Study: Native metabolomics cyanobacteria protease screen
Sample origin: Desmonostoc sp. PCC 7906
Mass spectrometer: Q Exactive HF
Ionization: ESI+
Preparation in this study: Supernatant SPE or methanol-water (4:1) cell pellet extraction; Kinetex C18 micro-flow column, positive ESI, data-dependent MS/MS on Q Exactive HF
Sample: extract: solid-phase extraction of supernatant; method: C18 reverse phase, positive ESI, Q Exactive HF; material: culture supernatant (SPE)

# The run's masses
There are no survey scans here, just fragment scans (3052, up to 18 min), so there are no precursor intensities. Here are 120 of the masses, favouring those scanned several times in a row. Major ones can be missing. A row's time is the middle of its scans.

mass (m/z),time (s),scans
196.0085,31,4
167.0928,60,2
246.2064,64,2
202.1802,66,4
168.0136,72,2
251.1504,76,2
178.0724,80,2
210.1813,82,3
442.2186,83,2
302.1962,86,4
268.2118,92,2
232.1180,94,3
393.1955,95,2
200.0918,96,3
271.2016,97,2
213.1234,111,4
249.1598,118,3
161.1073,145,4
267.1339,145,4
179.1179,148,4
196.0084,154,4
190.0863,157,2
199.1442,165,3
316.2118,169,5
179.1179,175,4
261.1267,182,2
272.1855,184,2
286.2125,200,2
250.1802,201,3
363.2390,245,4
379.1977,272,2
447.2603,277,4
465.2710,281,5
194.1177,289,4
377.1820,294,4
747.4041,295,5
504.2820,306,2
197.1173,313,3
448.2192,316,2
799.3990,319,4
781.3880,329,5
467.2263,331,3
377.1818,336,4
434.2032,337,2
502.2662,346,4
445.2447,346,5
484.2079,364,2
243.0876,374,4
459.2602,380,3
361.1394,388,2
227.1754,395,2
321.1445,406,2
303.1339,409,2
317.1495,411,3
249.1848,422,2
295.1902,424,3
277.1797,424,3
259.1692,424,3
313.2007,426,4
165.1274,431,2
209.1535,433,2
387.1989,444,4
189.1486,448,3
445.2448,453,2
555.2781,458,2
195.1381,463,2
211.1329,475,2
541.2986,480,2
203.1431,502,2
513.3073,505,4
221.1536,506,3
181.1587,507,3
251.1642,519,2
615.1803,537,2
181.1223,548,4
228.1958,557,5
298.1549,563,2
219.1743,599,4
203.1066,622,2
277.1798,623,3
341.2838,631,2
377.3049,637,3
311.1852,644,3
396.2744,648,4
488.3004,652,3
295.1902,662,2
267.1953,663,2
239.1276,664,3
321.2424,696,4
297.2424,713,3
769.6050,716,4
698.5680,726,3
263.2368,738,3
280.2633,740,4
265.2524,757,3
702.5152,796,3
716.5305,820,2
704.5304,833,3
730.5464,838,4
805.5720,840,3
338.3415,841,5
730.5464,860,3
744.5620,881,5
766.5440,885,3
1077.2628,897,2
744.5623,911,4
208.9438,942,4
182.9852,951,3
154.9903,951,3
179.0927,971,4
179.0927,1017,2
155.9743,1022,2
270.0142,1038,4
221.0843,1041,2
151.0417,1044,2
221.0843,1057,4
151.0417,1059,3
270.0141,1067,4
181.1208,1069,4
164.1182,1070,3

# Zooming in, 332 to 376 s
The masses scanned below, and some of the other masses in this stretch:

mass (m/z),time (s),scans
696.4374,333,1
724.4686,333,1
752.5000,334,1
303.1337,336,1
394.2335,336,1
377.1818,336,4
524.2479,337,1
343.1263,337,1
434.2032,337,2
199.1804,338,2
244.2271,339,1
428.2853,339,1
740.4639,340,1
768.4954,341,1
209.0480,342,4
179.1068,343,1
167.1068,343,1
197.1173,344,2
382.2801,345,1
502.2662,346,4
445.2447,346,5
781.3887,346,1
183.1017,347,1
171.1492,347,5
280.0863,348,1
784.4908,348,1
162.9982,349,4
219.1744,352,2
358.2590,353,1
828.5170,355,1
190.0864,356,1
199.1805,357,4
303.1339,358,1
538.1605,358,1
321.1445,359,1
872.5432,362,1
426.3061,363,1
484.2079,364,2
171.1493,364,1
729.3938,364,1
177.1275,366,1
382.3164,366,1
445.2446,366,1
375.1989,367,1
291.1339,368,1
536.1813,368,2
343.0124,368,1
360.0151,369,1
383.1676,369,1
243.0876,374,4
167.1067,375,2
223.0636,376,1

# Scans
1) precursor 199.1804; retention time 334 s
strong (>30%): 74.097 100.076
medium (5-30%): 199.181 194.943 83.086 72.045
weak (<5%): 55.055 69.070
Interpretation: Ion C11H23N2O+, likely [M+H]+ of C11H22N2O; structure open. Class: Organic carbonic acids and derivatives.
Possible structures for C11H22N2O [M+H]+ (probability): 3-cyclohexyl-1,1-diethylurea, CCN(CC)C(=O)NC1CCCCC1 (0.20); not listed (0.80)
Peak formulas, by exact mass: 199.181: C11H23N2O+ (precursor); 100.076: C5H10NO+; 83.086: C6H11+; 74.097: C4H12N+; 72.045: C3H6NO+

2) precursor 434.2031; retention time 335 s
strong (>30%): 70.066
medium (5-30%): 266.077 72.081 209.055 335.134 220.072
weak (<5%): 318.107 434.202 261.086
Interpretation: Small ions: 72.081 C4H10N+, 70.066 C4H8N+. Possible markers: 70.066 (proline immonium).

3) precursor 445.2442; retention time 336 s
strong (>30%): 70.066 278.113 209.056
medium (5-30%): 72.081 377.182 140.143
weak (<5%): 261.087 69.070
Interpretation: [M+H]+ of C23H32N4O5; a weak lead is deprenylmuscoride A, C=CC(C)(C)NC(C(=O)N1CCCC1c1nc(-c2nc(C(=O)O)c(C)o2)c(C)o1)C(C)C or something close to it.
Possible structures for C23H32N4O5 [M+H]+ (probability): deprenylmuscoride A, C=CC(C)(C)NC(C(=O)N1CCCC1c1nc(-c2nc(C(=O)O)c(C)o2)c(C)o1)C(C)C (0.43); CC(C)=CCNC(C(=O)N1CCCC1c1nc(-c2nc(C(=O)O)c(C)o2)c(C)o1)C(C)C (in silico) (0.04); not listed (0.53)
Peak formulas, by exact mass: 377.182: C18H25N4O5+; 278.113: C13H16N3O4+; 261.087: C13H13N2O4+; 209.056: C9H9N2O4+; 140.143: C9H18N+; 72.081: C4H10N+; 70.066: C4H8N+; 69.070: C5H9+

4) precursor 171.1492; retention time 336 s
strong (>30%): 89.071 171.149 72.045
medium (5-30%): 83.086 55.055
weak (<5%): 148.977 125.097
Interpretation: Ion C9H19N2O+, likely [M+H]+ of C9H18N2O; structure open.
Possible structures for C9H18N2O [M+H]+ (probability): 3-Cyclohexyl-1,1-dimethylurea, CN(C)C(=O)NC1CCCCC1 (0.28); not listed (0.72)
Peak formulas, by exact mass: 171.149: C9H19N2O+ (precursor); 89.071: C3H9N2O+; 83.086: C6H11+; 72.045: C3H6NO+; 55.055: C4H7+

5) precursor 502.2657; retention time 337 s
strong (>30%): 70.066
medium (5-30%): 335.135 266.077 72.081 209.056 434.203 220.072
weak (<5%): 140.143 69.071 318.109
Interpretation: Ion C25H36N5O6+, likely [M+H]+ of C25H35N5O6; structure open. Class: Carboxylic acids and derivatives.
Possible structures for C25H35N5O6 [M+H]+ (probability): C=CC(C)(C)NC(C(=O)N1CCCC1c1nc(-c2nc(C(=O)NCC(=O)O)c(C)o2)c(C)o1)C(C)C (in silico) (0.15); not listed (0.85)
Peak formulas, by exact mass: 434.203: C20H28N5O6+; 266.077: C11H12N3O5+; 220.072: C10H10N3O3+; 209.056: C9H9N2O4+; 140.143: C9H18N+; 72.081: C4H10N+; 70.066: C4H8N+

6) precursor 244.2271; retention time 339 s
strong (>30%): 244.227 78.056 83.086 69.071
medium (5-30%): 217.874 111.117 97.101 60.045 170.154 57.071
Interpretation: Ion C14H30NO2+, likely [M+H]+ of C14H29NO2; structure open.
Peak formulas, by exact mass: 244.227: C14H30NO2+ (precursor); 170.154: C10H20NO+; 111.117: C8H15+; 97.101: C7H13+; 83.086: C6H11+; 78.056: C2H8NO2+; 69.071: C5H9+; 60.045: C2H6NO+; 57.071: C4H9+

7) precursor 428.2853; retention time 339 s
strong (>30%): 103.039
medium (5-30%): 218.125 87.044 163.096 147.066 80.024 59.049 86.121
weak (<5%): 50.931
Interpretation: Small ions: 147.066 C6H11O4+, 103.039 C4H7O3+, 87.044 C4H7O2+, 59.049 C3H7O+. Candidate ion formulas, none certain: C19H42NO9+ 0.39.

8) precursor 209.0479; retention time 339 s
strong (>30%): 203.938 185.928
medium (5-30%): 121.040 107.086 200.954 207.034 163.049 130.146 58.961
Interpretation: Reads as inorganic or metal-containing ion.

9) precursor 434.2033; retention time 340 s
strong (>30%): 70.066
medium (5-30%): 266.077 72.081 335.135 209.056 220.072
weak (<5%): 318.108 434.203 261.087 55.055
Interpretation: Small ions: 72.081 C4H10N+, 70.066 C4H8N+. Possible markers: 70.066 (proline immonium).

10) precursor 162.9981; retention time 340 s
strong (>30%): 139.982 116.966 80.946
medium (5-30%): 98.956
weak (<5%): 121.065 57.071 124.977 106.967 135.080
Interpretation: Reads as inorganic or metal-containing ion.

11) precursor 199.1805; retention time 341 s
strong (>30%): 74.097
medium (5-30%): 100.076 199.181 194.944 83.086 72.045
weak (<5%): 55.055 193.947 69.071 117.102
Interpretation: Ion C11H23N2O+, likely [M+H]+ of C11H22N2O; structure open.
Possible structures for C11H22N2O [M+H]+ (probability): 3-cyclohexyl-1,1-diethylurea, CCN(CC)C(=O)NC1CCCCC1 (0.20); not listed (0.80)
Peak formulas, by exact mass: 199.181: C11H23N2O+ (precursor); 100.076: C5H10NO+; 83.086: C6H11+; 74.097: C4H12N+; 72.045: C3H6NO+

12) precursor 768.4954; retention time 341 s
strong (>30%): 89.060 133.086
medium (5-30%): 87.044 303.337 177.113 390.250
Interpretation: Ion C34H74NO17+, likely [M+NH4]+ of C34H70O17; structure open.
Possible structures for C34H70O17 [M+NH4]+ (probability): CCOCCOCCOCCOCCOCCOCCOCCOCCOCCOCCOCCOCCOCCOCCOCCOCCO (in silico) (0.14); not listed (0.86)
Peak formulas, by exact mass: 390.250: C19H36NO7+; 177.113: C8H17O4+; 133.086: C6H13O3+; 89.060: C4H9O2+; 87.044: C4H7O2+

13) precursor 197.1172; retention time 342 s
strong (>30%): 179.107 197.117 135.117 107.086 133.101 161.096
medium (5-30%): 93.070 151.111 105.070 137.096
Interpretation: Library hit: Loliolide; C11H16O3; [M+H]+; CC1(C)CC(O)CC2(C)OC(=O)C=C12. Regioisomers cannot be ruled out by MS2.
Peak formulas, by exact mass: 197.117: C11H17O3+ (precursor); 179.107: C11H15O2+; 161.096: C11H13O+; 151.111: C10H15O+; 137.096: C9H13O+; 135.117: C10H15+; 133.101: C10H13+; 107.086: C8H11+; 105.070: C8H9+; 93.070: C7H9+

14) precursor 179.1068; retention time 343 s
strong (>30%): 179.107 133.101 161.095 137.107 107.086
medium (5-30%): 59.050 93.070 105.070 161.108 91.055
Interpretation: Appears at about the same time as scan 13, and together they fit one molecule, C11H16O3, as [M+H]+ there and [M+H-H2O]+ here. That would make the ion C11H15O2+.
Peak formulas, by exact mass: 179.107: C11H15O2+ (precursor); 133.101: C10H13+; 107.086: C8H11+; 105.070: C8H9+; 93.070: C7H9+; 91.055: C7H7+; 59.050: C3H7O+

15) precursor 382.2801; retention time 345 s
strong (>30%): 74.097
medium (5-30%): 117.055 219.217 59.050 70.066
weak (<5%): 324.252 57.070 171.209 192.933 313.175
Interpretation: Candidate ion formulas, none certain: C18H40NO7+ 0.82. Under C18H40NO7+: peaks explained: 117.055 C5H9O3+, 59.050 C3H7O+, 57.070 C4H9+.

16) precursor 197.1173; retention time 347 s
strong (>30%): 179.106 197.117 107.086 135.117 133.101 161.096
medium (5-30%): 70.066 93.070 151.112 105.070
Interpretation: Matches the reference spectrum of Loliolide. Formula C11H16O3, ion [M+H]+, structure CC1(C)CC(O)CC2(C)OC(=O)C=C12.
Peak formulas, by exact mass: 197.117: C11H17O3+ (precursor); 179.106: C11H15O2+; 161.096: C11H13O+; 151.112: C10H15O+; 135.117: C10H15+; 133.101: C10H13+; 107.086: C8H11+; 105.070: C8H9+; 93.070: C7H9+

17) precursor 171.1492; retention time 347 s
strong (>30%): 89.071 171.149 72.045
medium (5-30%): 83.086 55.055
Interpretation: Ion C9H19N2O+, likely [M+H]+ of C9H18N2O; structure open.
Possible structures for C9H18N2O [M+H]+ (probability): 3-Cyclohexyl-1,1-dimethylurea, CN(C)C(=O)NC1CCCCC1 (0.28); not listed (0.72)
Peak formulas, by exact mass: 171.149: C9H19N2O+ (precursor); 89.071: C3H9N2O+; 83.086: C6H11+; 72.045: C3H6NO+; 55.055: C4H7+

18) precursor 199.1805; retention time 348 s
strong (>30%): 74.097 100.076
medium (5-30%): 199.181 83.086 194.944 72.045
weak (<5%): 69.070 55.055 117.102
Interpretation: Ion C11H23N2O+, likely [M+H]+ of C11H22N2O; structure open. Class: Organic carbonic acids and derivatives.
Possible structures for C11H22N2O [M+H]+ (probability): 3-cyclohexyl-1,1-diethylurea, CCN(CC)C(=O)NC1CCCCC1 (0.20); not listed (0.80)
Peak formulas, by exact mass: 199.181: C11H23N2O+ (precursor); 100.076: C5H10NO+; 83.086: C6H11+; 74.097: C4H12N+; 72.045: C3H6NO+

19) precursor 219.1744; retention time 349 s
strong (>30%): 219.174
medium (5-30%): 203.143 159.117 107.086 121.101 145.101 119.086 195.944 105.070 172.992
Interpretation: Composition C15H23O+; not identified further.
Peak formulas, by exact mass: 219.174: C15H23O+ (precursor); 203.143: C14H19O+; 159.117: C12H15+; 145.101: C11H13+; 121.101: C9H13+; 119.086: C9H11+; 107.086: C8H11+; 105.070: C8H9+

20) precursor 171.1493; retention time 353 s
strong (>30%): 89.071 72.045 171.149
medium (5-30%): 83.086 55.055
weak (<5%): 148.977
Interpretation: Ion C9H19N2O+, likely [M+H]+ of C9H18N2O; structure open.
Possible structures for C9H18N2O [M+H]+ (probability): 3-Cyclohexyl-1,1-dimethylurea, CN(C)C(=O)NC1CCCCC1 (0.28); not listed (0.72)
Peak formulas, by exact mass: 171.149: C9H19N2O+ (precursor); 89.071: C3H9N2O+; 83.086: C6H11+; 72.045: C3H6NO+; 55.055: C4H7+

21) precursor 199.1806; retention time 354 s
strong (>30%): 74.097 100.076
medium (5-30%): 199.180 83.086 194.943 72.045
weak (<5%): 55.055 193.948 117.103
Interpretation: Ion C11H23N2O+, likely [M+H]+ of C11H22N2O; structure open.
Possible structures for C11H22N2O [M+H]+ (probability): 3-cyclohexyl-1,1-diethylurea, CCN(CC)C(=O)NC1CCCCC1 (0.20); not listed (0.80)
Peak formulas, by exact mass: 199.180: C11H23N2O+ (precursor); 100.076: C5H10NO+; 83.086: C6H11+; 74.097: C4H12N+; 72.045: C3H6NO+

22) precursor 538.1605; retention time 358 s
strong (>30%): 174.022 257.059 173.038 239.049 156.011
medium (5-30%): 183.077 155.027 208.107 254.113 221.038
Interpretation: No annotation.

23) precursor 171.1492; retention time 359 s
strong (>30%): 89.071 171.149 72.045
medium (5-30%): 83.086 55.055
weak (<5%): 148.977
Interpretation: Ion C9H19N2O+, likely [M+H]+ of C9H18N2O; structure open.
Possible structures for C9H18N2O [M+H]+ (probability): 3-Cyclohexyl-1,1-dimethylurea, CN(C)C(=O)NC1CCCCC1 (0.28); not listed (0.72)
Peak formulas, by exact mass: 171.149: C9H19N2O+ (precursor); 89.071: C3H9N2O+; 83.086: C6H11+; 72.045: C3H6NO+; 55.055: C4H7+

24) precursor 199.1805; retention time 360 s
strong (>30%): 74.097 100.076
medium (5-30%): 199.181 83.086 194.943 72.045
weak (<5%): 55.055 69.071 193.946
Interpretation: Ion C11H23N2O+, likely [M+H]+ of C11H22N2O; structure open.
Possible structures for C11H22N2O [M+H]+ (probability): 3-cyclohexyl-1,1-diethylurea, CCN(CC)C(=O)NC1CCCCC1 (0.20); not listed (0.80)
Peak formulas, by exact mass: 199.181: C11H23N2O+ (precursor); 100.076: C5H10NO+; 83.086: C6H11+; 74.097: C4H12N+; 72.045: C3H6NO+

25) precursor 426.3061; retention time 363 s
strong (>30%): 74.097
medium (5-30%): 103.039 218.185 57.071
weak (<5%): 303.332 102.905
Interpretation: Candidate ion formulas, none certain: C20H44NO8+ 0.68. Under C20H44NO8+: peaks explained: 103.039 C4H7O3+, 57.071 C4H9+.

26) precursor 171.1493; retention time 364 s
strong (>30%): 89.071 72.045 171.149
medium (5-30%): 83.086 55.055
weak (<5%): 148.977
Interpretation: Ion C9H19N2O+, likely [M+H]+ of C9H18N2O; structure open.
Possible structures for C9H18N2O [M+H]+ (probability): 3-Cyclohexyl-1,1-dimethylurea, CN(C)C(=O)NC1CCCCC1 (0.28); not listed (0.72)
Peak formulas, by exact mass: 171.149: C9H19N2O+ (precursor); 89.071: C3H9N2O+; 83.086: C6H11+; 72.045: C3H6NO+; 55.055: C4H7+

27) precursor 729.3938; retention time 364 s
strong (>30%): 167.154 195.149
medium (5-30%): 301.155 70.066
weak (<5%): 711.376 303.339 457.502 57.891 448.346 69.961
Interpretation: Small ions: 167.154 C10H19N2+, 70.066 C4H8N+.

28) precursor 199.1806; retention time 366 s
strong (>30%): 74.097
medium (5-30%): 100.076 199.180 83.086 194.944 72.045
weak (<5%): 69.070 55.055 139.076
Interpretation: Ion C11H23N2O+, likely [M+H]+ of C11H22N2O; structure open. Class: Organic carbonic acids and derivatives.
Possible structures for C11H22N2O [M+H]+ (probability): 3-cyclohexyl-1,1-diethylurea, CCN(CC)C(=O)NC1CCCCC1 (0.20); not listed (0.80)
Peak formulas, by exact mass: 199.180: C11H23N2O+ (precursor); 100.076: C5H10NO+; 83.086: C6H11+; 74.097: C4H12N+; 72.045: C3H6NO+

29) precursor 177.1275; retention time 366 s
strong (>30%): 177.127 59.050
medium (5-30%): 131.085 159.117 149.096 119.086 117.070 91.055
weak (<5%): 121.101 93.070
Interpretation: Composition C12H17O+; not identified further.
Peak formulas, by exact mass: 177.127: C12H17O+ (precursor); 159.117: C12H15+; 149.096: C10H13O+; 131.085: C10H11+; 121.101: C9H13+; 119.086: C9H11+; 117.070: C9H9+; 93.070: C7H9+; 91.055: C7H7+; 59.050: C3H7O+

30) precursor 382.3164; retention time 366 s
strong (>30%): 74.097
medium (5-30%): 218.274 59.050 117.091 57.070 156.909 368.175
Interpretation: Small ions: 117.091 C6H13O2+, 74.097 C4H12N+, 57.070 C4H9+.

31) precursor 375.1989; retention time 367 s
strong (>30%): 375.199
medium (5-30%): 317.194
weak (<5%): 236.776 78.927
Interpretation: Composition C16H32NaO8+; not identified further.
Peak formulas, by exact mass: 375.199: C16H32NaO8+ (precursor); 317.194: C14H30NaO6+

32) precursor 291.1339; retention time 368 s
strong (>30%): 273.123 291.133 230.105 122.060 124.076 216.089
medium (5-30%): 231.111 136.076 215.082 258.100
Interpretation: Ion C15H19N2O4+, likely [M+H]+ of C15H18N2O4; structure open.
Peak formulas, by exact mass: 291.133: C15H19N2O4+ (precursor); 258.100: C14H14N2O3+•; 230.105: C13H14N2O2+•; 216.089: C12H12N2O2+•; 215.082: C12H11N2O2+; 136.076: C8H10NO+; 124.076: C7H10NO+; 122.060: C7H8NO+

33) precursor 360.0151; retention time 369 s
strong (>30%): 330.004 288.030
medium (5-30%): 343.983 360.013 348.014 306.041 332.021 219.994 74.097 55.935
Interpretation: Losses from the precursor: CO to 332.021, CH2O to 330.004. Small ions: 74.097 C4H12N+. Candidate ion formulas, none certain: C13H12Cl2N3O5+ 0.24.

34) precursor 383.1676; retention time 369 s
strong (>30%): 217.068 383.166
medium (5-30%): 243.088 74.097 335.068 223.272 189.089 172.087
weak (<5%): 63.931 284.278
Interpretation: Small ions: 172.087 C10H10N3+, 74.097 C4H12N+. Candidate ion formulas, none certain: C15H23N6O6+ 0.35.

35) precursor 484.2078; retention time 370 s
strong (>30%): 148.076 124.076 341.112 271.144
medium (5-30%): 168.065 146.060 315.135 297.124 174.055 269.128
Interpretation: Small ions: 148.076 C9H10NO+, 146.060 C9H8NO+, 124.076 C7H10NO+.

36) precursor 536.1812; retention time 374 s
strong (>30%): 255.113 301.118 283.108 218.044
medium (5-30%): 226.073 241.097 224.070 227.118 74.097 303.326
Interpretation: Small ions: 74.097 C4H12N+.

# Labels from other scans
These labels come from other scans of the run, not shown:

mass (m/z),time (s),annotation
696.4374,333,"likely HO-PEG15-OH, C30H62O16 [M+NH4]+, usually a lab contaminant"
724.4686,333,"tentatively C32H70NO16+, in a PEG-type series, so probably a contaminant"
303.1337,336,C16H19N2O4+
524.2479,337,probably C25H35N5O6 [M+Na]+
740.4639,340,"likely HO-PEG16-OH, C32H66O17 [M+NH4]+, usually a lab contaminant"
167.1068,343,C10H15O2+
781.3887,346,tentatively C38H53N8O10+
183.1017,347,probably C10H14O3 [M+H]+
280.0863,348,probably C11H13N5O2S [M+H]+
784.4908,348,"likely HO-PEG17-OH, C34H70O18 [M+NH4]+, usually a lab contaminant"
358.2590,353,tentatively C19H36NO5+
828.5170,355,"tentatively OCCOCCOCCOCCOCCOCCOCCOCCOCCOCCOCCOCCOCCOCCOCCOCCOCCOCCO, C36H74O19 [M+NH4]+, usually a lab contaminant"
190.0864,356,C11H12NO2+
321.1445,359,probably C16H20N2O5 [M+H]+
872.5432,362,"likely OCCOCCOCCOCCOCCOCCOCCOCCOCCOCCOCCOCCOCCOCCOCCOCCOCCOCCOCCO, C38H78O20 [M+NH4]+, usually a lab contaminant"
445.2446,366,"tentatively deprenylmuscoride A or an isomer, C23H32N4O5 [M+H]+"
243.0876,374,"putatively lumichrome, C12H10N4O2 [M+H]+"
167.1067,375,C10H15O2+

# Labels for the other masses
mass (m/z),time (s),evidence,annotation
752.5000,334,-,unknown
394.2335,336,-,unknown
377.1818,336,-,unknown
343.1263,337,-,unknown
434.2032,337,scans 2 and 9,unknown
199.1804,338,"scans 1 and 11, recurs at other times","probably C11H22N2O [M+H]+ (perhaps background, or a peak's tail)"
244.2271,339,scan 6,probably C14H29NO2 [M+H]+
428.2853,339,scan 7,unknown
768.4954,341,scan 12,"probably C34H70O17 [M+NH4]+, in a PEG-type series, so probably a contaminant"
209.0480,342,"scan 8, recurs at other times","probably an inorganic or metal-containing ion (perhaps background, or a peak's tail)"
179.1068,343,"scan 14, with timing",probably [M+H-H2O]+ of the molecule that gives 197.1173 (putatively Loliolide)
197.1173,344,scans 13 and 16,"putatively Loliolide, C11H16O3 [M+H]+"
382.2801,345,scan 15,unknown
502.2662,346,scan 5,probably C25H35N5O6 [M+H]+
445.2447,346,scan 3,"tentatively deprenylmuscoride A or an isomer, C23H32N4O5 [M+H]+"
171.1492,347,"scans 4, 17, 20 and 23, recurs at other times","probably C9H18N2O [M+H]+ (perhaps background, or a peak's tail)"
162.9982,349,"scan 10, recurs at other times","probably an inorganic or metal-containing ion (perhaps background, or a peak's tail)"
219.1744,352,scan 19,C15H23O+
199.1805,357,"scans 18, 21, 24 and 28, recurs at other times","probably C11H22N2O [M+H]+ (perhaps background, or a peak's tail)"
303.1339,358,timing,probably [M+H-H2O]+ of the molecule that gives 321.1445 (C16H20N2O5)
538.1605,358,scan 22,unknown
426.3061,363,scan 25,unknown
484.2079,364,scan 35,unknown
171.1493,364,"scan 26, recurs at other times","probably C9H18N2O [M+H]+ (perhaps background, or a peak's tail)"
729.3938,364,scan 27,unknown
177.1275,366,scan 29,C12H17O+
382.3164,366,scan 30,unknown
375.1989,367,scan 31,C16H32NaO8+
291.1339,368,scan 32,probably C15H18N2O4 [M+H]+
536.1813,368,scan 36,unknown
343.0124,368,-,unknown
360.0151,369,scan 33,unknown
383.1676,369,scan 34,unknown
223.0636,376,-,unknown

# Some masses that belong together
- At 344 s, 2 masses probably come from one molecule, putatively Loliolide (C11H16O3): 197.1173 [M+H]+ and 179.1068 [M+H-H2O]+.
- At 359 s, 2 masses probably come from one molecule, C16H20N2O5: 321.1445 [M+H]+ and 303.1339 [M+H-H2O]+.